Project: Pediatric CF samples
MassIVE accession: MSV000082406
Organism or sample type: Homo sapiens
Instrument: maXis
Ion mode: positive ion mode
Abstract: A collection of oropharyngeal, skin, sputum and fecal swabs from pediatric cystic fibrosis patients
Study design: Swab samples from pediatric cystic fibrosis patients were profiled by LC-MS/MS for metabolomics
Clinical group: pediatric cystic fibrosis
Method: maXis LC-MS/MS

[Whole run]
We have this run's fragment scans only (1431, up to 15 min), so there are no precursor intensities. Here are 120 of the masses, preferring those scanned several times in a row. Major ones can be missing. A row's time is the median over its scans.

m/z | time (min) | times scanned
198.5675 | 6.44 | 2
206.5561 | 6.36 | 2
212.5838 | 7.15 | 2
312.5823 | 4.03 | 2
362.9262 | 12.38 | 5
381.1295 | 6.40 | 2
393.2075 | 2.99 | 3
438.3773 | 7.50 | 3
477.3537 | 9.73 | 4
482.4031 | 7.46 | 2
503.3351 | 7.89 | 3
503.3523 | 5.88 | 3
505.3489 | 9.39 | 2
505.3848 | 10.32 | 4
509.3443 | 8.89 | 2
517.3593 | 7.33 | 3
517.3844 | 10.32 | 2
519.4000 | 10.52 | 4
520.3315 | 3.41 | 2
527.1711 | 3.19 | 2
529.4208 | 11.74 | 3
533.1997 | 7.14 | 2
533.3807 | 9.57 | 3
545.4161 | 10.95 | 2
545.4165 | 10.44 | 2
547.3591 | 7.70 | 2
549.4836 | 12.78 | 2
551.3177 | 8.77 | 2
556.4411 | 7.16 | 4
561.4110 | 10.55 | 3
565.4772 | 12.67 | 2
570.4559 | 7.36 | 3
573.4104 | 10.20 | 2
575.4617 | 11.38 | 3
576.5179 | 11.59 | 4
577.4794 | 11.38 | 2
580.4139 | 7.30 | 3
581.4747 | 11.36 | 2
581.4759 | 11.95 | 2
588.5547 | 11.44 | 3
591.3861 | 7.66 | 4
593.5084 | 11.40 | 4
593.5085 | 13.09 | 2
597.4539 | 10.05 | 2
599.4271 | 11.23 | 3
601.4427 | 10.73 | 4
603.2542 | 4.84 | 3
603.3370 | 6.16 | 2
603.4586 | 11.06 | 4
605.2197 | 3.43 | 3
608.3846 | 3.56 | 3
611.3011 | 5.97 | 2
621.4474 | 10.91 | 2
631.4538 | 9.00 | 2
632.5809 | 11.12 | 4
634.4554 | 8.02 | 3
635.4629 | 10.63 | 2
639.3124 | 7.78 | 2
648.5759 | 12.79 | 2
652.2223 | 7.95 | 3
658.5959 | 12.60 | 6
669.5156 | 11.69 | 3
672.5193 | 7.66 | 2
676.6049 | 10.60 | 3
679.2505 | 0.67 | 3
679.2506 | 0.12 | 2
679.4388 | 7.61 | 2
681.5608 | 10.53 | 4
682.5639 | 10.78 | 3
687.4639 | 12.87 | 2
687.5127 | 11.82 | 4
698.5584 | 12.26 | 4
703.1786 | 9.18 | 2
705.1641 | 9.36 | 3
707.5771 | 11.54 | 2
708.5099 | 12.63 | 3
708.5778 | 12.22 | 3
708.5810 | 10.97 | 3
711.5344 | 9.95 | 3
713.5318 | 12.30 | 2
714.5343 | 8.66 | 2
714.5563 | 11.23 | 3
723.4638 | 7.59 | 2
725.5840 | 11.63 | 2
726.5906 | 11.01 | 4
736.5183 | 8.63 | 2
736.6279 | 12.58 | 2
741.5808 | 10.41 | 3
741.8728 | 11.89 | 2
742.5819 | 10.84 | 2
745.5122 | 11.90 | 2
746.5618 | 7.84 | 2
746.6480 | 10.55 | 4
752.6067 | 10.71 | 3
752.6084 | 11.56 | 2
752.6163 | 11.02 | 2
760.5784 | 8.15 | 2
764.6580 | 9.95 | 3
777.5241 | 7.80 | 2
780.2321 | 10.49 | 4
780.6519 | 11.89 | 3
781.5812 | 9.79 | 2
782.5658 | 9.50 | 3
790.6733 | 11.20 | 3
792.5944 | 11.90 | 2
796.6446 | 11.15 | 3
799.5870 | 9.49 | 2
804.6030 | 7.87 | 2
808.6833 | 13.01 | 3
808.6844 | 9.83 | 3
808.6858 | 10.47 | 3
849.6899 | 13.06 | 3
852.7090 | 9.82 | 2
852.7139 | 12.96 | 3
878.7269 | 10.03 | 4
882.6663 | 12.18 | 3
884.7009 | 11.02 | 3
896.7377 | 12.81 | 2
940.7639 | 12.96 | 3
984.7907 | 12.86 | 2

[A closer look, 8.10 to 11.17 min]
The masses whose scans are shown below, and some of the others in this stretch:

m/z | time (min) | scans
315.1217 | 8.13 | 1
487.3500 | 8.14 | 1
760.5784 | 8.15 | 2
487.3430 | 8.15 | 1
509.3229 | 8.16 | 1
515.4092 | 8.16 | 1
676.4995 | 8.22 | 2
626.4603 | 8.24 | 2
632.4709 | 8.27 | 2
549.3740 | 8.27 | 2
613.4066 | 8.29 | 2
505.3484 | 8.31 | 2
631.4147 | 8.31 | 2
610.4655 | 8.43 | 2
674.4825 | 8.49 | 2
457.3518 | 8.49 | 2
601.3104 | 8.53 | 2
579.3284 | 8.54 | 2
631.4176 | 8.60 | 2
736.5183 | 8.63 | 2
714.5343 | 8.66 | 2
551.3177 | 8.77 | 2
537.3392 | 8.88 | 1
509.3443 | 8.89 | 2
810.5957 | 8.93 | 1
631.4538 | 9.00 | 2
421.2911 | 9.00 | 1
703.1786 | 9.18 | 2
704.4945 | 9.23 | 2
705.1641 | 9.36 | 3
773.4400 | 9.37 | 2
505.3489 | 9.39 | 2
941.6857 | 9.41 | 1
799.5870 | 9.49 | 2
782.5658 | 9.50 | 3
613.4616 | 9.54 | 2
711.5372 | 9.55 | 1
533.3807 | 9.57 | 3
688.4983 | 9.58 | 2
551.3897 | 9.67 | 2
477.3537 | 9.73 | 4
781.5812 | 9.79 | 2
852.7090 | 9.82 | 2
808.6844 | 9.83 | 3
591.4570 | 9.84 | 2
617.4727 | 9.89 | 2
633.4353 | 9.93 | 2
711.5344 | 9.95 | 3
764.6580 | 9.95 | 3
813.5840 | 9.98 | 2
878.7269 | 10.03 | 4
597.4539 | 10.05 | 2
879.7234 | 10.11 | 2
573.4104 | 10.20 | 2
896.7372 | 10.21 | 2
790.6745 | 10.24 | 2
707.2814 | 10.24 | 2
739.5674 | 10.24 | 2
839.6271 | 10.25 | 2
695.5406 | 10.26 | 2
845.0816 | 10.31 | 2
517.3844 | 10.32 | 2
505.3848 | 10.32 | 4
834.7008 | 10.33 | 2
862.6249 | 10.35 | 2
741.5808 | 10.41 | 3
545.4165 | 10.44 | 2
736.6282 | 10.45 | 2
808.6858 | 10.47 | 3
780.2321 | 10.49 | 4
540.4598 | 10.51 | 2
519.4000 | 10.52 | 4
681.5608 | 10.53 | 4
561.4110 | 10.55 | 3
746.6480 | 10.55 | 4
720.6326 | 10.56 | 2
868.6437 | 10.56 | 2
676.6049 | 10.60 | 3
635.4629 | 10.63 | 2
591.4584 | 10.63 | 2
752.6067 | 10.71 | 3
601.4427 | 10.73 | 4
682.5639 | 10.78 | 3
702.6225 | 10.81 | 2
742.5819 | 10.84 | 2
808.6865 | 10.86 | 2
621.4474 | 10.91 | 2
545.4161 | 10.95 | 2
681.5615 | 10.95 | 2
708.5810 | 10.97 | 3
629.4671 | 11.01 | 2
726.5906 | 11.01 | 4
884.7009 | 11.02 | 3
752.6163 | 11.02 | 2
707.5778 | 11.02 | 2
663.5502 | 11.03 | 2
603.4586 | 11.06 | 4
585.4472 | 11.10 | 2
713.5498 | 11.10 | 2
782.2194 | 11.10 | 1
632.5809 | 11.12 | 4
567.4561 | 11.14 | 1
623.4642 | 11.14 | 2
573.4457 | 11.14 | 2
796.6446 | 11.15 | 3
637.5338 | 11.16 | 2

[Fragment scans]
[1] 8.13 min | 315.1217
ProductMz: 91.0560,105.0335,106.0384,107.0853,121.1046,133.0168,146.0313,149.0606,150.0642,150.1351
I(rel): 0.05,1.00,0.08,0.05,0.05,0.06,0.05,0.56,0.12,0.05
[M+H]+ of C18H18O5; probably Diethylene glycol dibenzoate, O=C(OCCOCCOC(=O)c1ccccc1)c1ccccc1 or a near isomer. (p = 0.81).
Fragment ions: 107.0853 = C8H11+; 105.0335 = C7H5O+
Structure candidates for C18H18O5 [M+H]+, most likely first: Diethylene glycol dibenzoate, O=C(OCCOCCOC(=O)c1ccccc1)c1ccccc1 35%; other 65%

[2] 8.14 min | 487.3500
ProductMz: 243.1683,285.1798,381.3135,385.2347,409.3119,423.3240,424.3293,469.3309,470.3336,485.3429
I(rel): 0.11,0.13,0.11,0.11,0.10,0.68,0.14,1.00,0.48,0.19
No confident match or formula.

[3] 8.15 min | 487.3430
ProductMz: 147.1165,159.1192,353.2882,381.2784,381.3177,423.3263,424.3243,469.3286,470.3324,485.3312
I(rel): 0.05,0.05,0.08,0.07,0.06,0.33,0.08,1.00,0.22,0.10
Likely formula C30H46O5 ([M+H]+, ion C30H47O5+). (p = 0.92).
Fragment ions: 469.3286 = C30H45O4+ (H2O lost); 423.3263 = C29H43O2+ (CH2O2 + H2O lost); 381.2784 = C26H37O2+; 147.1165 = C11H15+

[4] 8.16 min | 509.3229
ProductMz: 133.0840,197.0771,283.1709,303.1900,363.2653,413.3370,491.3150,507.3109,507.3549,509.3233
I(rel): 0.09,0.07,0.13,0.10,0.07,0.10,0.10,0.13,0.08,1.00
Best ion formula, uncertain: C30H46NaO5+.

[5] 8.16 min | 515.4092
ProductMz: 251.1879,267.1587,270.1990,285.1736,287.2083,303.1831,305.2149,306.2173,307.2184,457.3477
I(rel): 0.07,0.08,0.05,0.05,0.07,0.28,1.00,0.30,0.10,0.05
Best ion formula, uncertain: C33H55O4+. This scan alone may not settle the call. Much of the strong signal is not assigned to this ion.

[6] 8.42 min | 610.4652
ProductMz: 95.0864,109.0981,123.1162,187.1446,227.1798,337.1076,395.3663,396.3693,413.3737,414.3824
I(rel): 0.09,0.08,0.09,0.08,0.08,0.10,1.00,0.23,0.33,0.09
Likely formula C35H60O7 ([M+NH4]+, ion C35H64NO7+). Much of the strong signal is not assigned to this ion.

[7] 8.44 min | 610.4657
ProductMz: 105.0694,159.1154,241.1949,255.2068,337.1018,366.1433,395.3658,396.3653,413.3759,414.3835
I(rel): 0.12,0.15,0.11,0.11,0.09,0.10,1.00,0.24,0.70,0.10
Likely formula C35H60O7 ([M+NH4]+, ion C35H64NO7+).

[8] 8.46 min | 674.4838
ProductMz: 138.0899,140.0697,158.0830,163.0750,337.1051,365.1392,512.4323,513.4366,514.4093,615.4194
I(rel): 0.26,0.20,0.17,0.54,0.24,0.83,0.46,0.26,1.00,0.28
Best ion formula, uncertain: C36H68NO10+. This scan alone may not settle the call.

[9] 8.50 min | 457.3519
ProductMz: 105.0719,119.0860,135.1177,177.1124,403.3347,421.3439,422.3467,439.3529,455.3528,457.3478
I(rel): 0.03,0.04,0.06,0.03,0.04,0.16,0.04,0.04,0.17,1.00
Low-mass fragments fit 119.0860 C9H11+.

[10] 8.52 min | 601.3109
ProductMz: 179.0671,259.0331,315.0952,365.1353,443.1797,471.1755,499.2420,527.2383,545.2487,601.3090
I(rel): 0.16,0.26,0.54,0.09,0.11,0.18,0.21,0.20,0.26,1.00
Likely formula C28H51O10P ([M+Na]+, ion C28H51NaO10P+). (p = 0.83).
Fragment ions: 601.3090 = precursor; 545.2487 = C24H43NaO10P+ (C4H8 lost); 527.2383 = C24H41NaO9P+ (C4H10O lost); 471.1755 = C20H33NaO9P+; 443.1797 = C19H33NaO8P+; 365.1353 = C15H26O8P+; 315.0952 = C12H21NaO6P+; 259.0331 = C8H13NaO6P+; 179.0671 = C8H12NaO3+

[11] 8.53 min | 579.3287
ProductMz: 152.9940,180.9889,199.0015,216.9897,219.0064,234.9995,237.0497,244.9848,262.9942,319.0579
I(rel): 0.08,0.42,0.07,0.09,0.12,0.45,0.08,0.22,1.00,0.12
Appears at about the same time as scan 10, and together they fit one molecule, C28H51O10P, as [M+Na]+ there and [M+H]+ here. So this ion is probably C28H52O10P+.
Fragment ions: 262.9942 = C8H8O8P+; 244.9848 = C8H6O7P+; 234.9995 = C7H8O7P+; 216.9897 = C7H6O6P+; 180.9889 = C4H6O6P+; 152.9940 = C3H6O5P+

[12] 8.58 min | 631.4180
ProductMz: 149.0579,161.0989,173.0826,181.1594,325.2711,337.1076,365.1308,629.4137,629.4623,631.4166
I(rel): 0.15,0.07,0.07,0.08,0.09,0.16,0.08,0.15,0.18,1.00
Best ion formula, uncertain: C35H60NaO8+. Another ion of the same compound would help confirm this.

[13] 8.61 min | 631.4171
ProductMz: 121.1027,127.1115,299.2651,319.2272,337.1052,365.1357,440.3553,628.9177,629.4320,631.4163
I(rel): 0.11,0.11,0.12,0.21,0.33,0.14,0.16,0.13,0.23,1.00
Best ion formula, uncertain: C35H60NaO8+. Another ion of the same compound would help confirm this.

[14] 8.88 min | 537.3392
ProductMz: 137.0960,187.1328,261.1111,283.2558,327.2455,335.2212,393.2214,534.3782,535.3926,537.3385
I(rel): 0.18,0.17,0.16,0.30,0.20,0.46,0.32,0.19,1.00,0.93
Low-mass fragments fit 137.0960 C9H13O+.

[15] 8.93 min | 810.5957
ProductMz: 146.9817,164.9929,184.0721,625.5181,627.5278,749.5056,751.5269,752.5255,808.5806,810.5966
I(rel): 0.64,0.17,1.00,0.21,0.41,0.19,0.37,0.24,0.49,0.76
Likely formula C46H84NO8P ([M+H]+, ion C46H85NO8P+). This scan alone may not settle the call. (p = 0.74).
Fragment ions: 810.5966 = precursor; 751.5269 = C43H76O8P+ (C3H9N lost); 184.0721 = C5H15NO4P+

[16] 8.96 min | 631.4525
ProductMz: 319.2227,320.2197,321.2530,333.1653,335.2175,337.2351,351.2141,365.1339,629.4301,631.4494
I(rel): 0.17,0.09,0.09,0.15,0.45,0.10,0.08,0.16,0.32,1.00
Best ion formula, uncertain: C36H64NaO7+. (p = 0.60).
Fragment ions: 631.4494 = precursor; 335.2175 = C18H32NaO4+; 333.1653 = C17H26NaO5+; 319.2227 = C18H32NaO3+

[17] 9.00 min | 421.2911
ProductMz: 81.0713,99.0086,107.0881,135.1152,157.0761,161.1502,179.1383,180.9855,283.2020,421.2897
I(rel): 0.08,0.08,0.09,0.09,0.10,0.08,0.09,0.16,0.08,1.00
Best ion formula, uncertain: C23H42NaO5+. Another ion of the same compound would help confirm this.

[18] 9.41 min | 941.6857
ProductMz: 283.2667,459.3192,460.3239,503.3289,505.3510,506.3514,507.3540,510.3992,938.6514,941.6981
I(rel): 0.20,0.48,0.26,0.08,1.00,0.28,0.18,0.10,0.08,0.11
No annotation.

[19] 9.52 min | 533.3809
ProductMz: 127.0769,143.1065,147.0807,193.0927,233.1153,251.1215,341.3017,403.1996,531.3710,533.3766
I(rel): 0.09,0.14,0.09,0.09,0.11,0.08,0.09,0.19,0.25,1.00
Low-mass fragments fit 143.1065 C8H15O2+.

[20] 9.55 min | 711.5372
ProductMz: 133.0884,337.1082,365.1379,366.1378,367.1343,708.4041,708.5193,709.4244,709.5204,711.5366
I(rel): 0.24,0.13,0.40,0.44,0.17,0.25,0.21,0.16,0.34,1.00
No confident match or formula.

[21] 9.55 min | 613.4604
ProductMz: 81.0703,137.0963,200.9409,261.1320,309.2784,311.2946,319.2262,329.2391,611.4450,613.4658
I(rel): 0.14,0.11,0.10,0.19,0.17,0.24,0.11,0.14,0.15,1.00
Low-mass fragments fit 137.0963 C9H13O+, 81.0703 C6H9+.

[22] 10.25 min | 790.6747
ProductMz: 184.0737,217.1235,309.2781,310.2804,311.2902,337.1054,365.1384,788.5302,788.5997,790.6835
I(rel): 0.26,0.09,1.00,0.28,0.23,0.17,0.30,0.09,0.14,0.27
Best ion formula, uncertain: C45H92NO9+. This scan alone may not settle the call.

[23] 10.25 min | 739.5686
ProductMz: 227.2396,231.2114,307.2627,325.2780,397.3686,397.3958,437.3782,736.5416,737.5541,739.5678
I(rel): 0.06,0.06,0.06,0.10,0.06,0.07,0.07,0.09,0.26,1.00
Unassigned.

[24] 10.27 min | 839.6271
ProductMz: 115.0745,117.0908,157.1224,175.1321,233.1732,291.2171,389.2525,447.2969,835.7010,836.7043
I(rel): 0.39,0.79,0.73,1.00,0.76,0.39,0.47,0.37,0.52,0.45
Low-mass fragments fit 157.1224 C9H17O2+, 117.0908 C6H13O2+.

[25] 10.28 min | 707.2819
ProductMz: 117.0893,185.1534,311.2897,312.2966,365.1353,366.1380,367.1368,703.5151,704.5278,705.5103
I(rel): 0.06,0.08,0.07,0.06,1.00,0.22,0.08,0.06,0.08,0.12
Best ion formula, uncertain: C40H44NaO10+. This scan alone may not settle the call. (p = 0.69).
Fragment ions: 365.1353 = C20H22NaO5+; 185.1534 = C11H21O2+

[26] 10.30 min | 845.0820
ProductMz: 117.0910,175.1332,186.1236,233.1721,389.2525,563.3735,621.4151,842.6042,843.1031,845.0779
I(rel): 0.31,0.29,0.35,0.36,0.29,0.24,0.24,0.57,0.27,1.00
Low-mass fragments fit 117.0910 C6H13O2+.

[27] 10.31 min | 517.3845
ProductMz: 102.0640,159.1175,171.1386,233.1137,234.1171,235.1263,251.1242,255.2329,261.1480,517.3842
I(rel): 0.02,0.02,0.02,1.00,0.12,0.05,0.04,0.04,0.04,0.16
Best ion formula, uncertain: C30H54NaO5+. Another ion of the same compound would help confirm this. (p = 0.81).
Fragment ions: 517.3842 = precursor; 261.1480 = C16H21O3+; 251.1242 = C12H20NaO4+; 233.1137 = C12H18NaO3+

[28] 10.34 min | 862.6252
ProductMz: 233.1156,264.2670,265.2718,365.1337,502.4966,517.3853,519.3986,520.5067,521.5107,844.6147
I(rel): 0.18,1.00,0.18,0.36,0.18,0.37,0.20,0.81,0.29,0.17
Tentatively the lipid Hex2Cer 34:1;O2 (C46H87NO13, [M+H]+). (p = 0.58).
Fragment ions: 844.6147 = C46H86NO12+ (H2O lost); 520.5067 = C34H66NO2+; 502.4966 = C34H64NO+; 264.2670 = C18H34N+; 233.1156 = C14H17O3+

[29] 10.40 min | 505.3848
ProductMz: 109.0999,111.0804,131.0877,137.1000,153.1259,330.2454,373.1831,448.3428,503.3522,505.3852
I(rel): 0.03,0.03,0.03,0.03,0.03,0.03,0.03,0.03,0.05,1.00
Best ion formula, uncertain: C31H53O5+. This scan alone may not settle the call.

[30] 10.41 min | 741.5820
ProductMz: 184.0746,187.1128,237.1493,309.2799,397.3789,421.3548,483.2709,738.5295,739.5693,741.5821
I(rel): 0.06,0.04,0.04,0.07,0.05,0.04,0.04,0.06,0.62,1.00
Best ion formula, uncertain: C40H83N2NaO6P+. Another ion of the same compound would help confirm this.

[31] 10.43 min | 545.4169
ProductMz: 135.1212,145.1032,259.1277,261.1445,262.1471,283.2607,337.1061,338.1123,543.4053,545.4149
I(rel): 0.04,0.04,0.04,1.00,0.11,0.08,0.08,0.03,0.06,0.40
Best ion formula, uncertain: C32H58NaO5+. This scan alone may not settle the call. (p = 0.78).
Fragment ions: 545.4149 = precursor; 261.1445 = C14H22NaO3+

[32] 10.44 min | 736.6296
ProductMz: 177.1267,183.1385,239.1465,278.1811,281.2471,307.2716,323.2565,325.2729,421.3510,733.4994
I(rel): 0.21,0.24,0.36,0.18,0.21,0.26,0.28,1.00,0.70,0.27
Best ion formula, uncertain: C40H87N3O6P+. This scan alone may not settle the call.

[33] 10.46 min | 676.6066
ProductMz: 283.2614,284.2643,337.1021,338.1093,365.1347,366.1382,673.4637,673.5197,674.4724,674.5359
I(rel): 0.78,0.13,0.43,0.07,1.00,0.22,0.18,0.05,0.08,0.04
Best ion formula, uncertain: C39H82NO7+.

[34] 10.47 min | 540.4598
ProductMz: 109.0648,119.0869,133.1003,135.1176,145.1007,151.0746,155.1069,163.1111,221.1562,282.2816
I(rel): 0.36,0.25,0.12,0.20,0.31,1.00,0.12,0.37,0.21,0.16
Best ion formula, uncertain: C32H62NO5+. Another ion of the same compound would help confirm this. (p = 0.74).
Fragment ions: 163.1111 = C11H15O+; 155.1069 = C9H15O2+; 151.0746 = C9H11O2+; 145.1007 = C11H13+; 133.1003 = C10H13+; 109.0648 = C7H9O+

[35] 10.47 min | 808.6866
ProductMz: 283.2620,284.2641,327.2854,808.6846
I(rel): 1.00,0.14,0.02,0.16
Best ion formula, uncertain: C45H94NO10+. (p = 0.59).
Fragment ions: 808.6846 = precursor; 283.2620 = C18H35O2+
Structure candidates for C45H90O10 [M+NH4]+, most likely first: CCCCCCCCCCCCCCCC(=O)OCCOCCOCCOCCOCCOCCOCCOCCOCCCCCCCCCCCCC 48%; other 52%

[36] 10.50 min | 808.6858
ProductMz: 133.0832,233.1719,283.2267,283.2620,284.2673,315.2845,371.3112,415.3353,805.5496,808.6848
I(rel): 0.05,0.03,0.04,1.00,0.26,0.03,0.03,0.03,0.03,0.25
[M+NH4]+ of C45H90O10; a weak lead is CCCCCCCCCCCCCCCC(=O)OCCOCCOCCOCCOCCOCCOCCOCCOCCCCCCCCCCCCC or something close to it. This scan alone may not settle the call. (p = 0.70).
Fragment ions: 808.6848 = precursor; 283.2620 = C18H35O2+

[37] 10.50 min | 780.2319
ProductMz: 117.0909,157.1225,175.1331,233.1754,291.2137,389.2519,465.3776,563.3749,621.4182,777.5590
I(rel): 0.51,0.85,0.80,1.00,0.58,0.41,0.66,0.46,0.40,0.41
Low-mass fragments fit 157.1225 C9H17O2+, 117.0909 C6H13O2+.

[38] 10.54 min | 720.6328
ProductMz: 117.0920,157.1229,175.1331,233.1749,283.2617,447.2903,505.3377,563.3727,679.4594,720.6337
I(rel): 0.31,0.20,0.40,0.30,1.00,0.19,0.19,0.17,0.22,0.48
Unassigned.

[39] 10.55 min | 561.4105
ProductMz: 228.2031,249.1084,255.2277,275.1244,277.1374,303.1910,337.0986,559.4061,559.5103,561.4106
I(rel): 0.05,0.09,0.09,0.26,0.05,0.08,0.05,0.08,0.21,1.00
Best ion formula, uncertain: C34H57O6+. This scan alone may not settle the call.

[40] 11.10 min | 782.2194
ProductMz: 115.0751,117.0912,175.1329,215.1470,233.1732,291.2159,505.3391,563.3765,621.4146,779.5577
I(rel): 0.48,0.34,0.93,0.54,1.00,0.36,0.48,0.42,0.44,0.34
Low-mass fragments fit 117.0912 C6H13O2+, 115.0751 C6H11O2+.

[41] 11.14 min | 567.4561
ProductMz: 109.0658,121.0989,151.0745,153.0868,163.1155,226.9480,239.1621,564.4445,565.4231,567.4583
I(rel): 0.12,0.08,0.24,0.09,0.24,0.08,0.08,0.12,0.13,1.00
Not annotated.

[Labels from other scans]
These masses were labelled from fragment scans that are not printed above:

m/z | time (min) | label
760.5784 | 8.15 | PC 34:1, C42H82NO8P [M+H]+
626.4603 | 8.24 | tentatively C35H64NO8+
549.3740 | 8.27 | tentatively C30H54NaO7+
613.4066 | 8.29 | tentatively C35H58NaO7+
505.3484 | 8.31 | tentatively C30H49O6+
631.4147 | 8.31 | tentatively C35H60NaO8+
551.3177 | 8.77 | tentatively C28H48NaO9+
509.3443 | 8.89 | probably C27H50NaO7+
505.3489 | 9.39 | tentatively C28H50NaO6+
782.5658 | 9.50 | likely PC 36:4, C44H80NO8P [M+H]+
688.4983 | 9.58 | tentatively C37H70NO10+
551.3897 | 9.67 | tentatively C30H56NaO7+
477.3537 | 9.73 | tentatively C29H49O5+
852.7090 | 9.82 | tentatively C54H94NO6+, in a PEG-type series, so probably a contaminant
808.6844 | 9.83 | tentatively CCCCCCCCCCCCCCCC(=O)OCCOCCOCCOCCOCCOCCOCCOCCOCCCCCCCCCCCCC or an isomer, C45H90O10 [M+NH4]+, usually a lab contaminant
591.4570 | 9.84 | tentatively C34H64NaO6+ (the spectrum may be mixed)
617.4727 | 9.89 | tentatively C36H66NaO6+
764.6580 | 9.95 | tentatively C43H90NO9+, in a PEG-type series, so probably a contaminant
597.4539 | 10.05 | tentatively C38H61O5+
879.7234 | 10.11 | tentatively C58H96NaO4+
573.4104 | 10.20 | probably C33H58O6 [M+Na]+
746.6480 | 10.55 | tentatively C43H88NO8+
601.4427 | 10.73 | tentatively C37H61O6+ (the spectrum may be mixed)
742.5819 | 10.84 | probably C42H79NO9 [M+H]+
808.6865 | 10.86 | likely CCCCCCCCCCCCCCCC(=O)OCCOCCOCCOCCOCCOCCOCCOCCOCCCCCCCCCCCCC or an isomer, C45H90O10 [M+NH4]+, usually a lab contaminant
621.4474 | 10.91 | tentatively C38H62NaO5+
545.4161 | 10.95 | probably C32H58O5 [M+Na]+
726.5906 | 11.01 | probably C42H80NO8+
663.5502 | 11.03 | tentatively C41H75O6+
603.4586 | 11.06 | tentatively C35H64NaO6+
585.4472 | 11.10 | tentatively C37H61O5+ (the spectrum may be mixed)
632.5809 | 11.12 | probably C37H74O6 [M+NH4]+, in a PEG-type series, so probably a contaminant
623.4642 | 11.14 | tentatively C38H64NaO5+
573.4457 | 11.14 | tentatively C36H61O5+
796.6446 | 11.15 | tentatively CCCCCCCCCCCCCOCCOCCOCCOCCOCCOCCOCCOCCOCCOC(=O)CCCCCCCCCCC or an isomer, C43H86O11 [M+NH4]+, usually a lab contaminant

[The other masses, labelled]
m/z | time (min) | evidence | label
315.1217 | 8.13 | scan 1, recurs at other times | likely Diethylene glycol dibenzoate or an isomer, C18H18O5 [M+H]+, usually a lab contaminant (perhaps background, or a peak's tail)
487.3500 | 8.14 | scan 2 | unknown
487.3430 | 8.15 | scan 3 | probably C30H46O5 [M+H]+
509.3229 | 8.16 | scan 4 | tentatively C30H46NaO5+
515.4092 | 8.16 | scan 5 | tentatively C33H55O4+ (the spectrum may be mixed)
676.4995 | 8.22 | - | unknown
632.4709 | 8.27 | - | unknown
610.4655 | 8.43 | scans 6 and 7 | probably C35H60O7 [M+NH4]+ (the spectrum may be mixed)
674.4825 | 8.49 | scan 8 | tentatively C36H68NO10+
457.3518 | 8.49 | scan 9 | unknown
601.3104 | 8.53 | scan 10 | probably C28H51O10P [M+Na]+
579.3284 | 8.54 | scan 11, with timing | probably [M+H]+ of the molecule that gives 601.3104 (C28H51O10P)
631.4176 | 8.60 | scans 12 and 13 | tentatively C35H60NaO8+
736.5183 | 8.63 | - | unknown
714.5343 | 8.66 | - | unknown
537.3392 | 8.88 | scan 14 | unknown
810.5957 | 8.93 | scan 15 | probably C46H84NO8P [M+H]+
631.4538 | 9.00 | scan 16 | tentatively C36H64NaO7+
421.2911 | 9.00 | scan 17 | tentatively C23H42NaO5+
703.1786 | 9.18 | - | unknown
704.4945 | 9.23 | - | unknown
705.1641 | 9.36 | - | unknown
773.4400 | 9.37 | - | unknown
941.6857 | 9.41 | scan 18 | unknown
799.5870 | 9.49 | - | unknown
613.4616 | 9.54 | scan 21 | unknown
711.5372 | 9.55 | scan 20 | unknown
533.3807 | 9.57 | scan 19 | unknown
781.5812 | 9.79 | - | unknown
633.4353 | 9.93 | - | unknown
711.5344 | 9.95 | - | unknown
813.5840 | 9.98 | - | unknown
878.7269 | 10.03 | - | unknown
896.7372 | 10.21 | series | likely a PEG-type polymer or detergent, in a series with steps of C2H4O
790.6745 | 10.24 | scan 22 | tentatively C45H92NO9+
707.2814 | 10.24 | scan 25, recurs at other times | tentatively C40H44NaO10+ (perhaps background, or a peak's tail)
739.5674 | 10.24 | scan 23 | unknown
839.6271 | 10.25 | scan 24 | unknown
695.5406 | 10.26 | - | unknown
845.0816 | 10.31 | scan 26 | unknown
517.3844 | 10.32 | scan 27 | tentatively C30H54NaO5+
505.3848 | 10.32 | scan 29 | tentatively C31H53O5+
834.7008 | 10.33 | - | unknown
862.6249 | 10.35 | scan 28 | tentatively Hex2Cer 34:1;O2, C46H87NO13 [M+H]+
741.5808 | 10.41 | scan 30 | tentatively C40H83N2NaO6P+
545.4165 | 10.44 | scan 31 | tentatively C32H58NaO5+
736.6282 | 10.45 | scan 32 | tentatively C40H87N3O6P+
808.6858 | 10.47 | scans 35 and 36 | tentatively CCCCCCCCCCCCCCCC(=O)OCCOCCOCCOCCOCCOCCOCCOCCOCCCCCCCCCCCCC or an isomer, C45H90O10 [M+NH4]+, usually a lab contaminant
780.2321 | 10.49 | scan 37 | unknown
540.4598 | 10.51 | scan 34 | tentatively C32H62NO5+
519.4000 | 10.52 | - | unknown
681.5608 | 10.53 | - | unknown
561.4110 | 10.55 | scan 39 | tentatively C34H57O6+
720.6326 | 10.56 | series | likely a PEG-type polymer or detergent, in a series with steps of C2H4O
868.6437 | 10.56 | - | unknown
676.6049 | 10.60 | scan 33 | tentatively C39H82NO7+, in a PEG-type series, so probably a contaminant
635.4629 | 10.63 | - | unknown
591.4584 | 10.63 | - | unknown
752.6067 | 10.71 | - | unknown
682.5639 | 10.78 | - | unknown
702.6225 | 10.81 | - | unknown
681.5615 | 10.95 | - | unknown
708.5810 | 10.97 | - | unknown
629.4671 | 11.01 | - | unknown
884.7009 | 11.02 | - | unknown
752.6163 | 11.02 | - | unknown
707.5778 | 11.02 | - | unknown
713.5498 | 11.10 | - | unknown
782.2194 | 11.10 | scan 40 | unknown
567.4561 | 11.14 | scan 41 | unknown
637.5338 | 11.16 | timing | probably [M+Na]+ of the molecule that gives 632.5809 (C37H74O6), in a PEG-type series, so probably a contaminant

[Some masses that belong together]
- At 8.53 min, 2 masses probably come from one molecule, C28H51O10P: 601.3104 [M+Na]+ and 579.3284 [M+H]+.
- At 11.12 min, 2 masses probably come from one molecule, C37H74O6, in a PEG-type series, so probably a contaminant: 632.5809 [M+NH4]+ and 637.5338 [M+Na]+.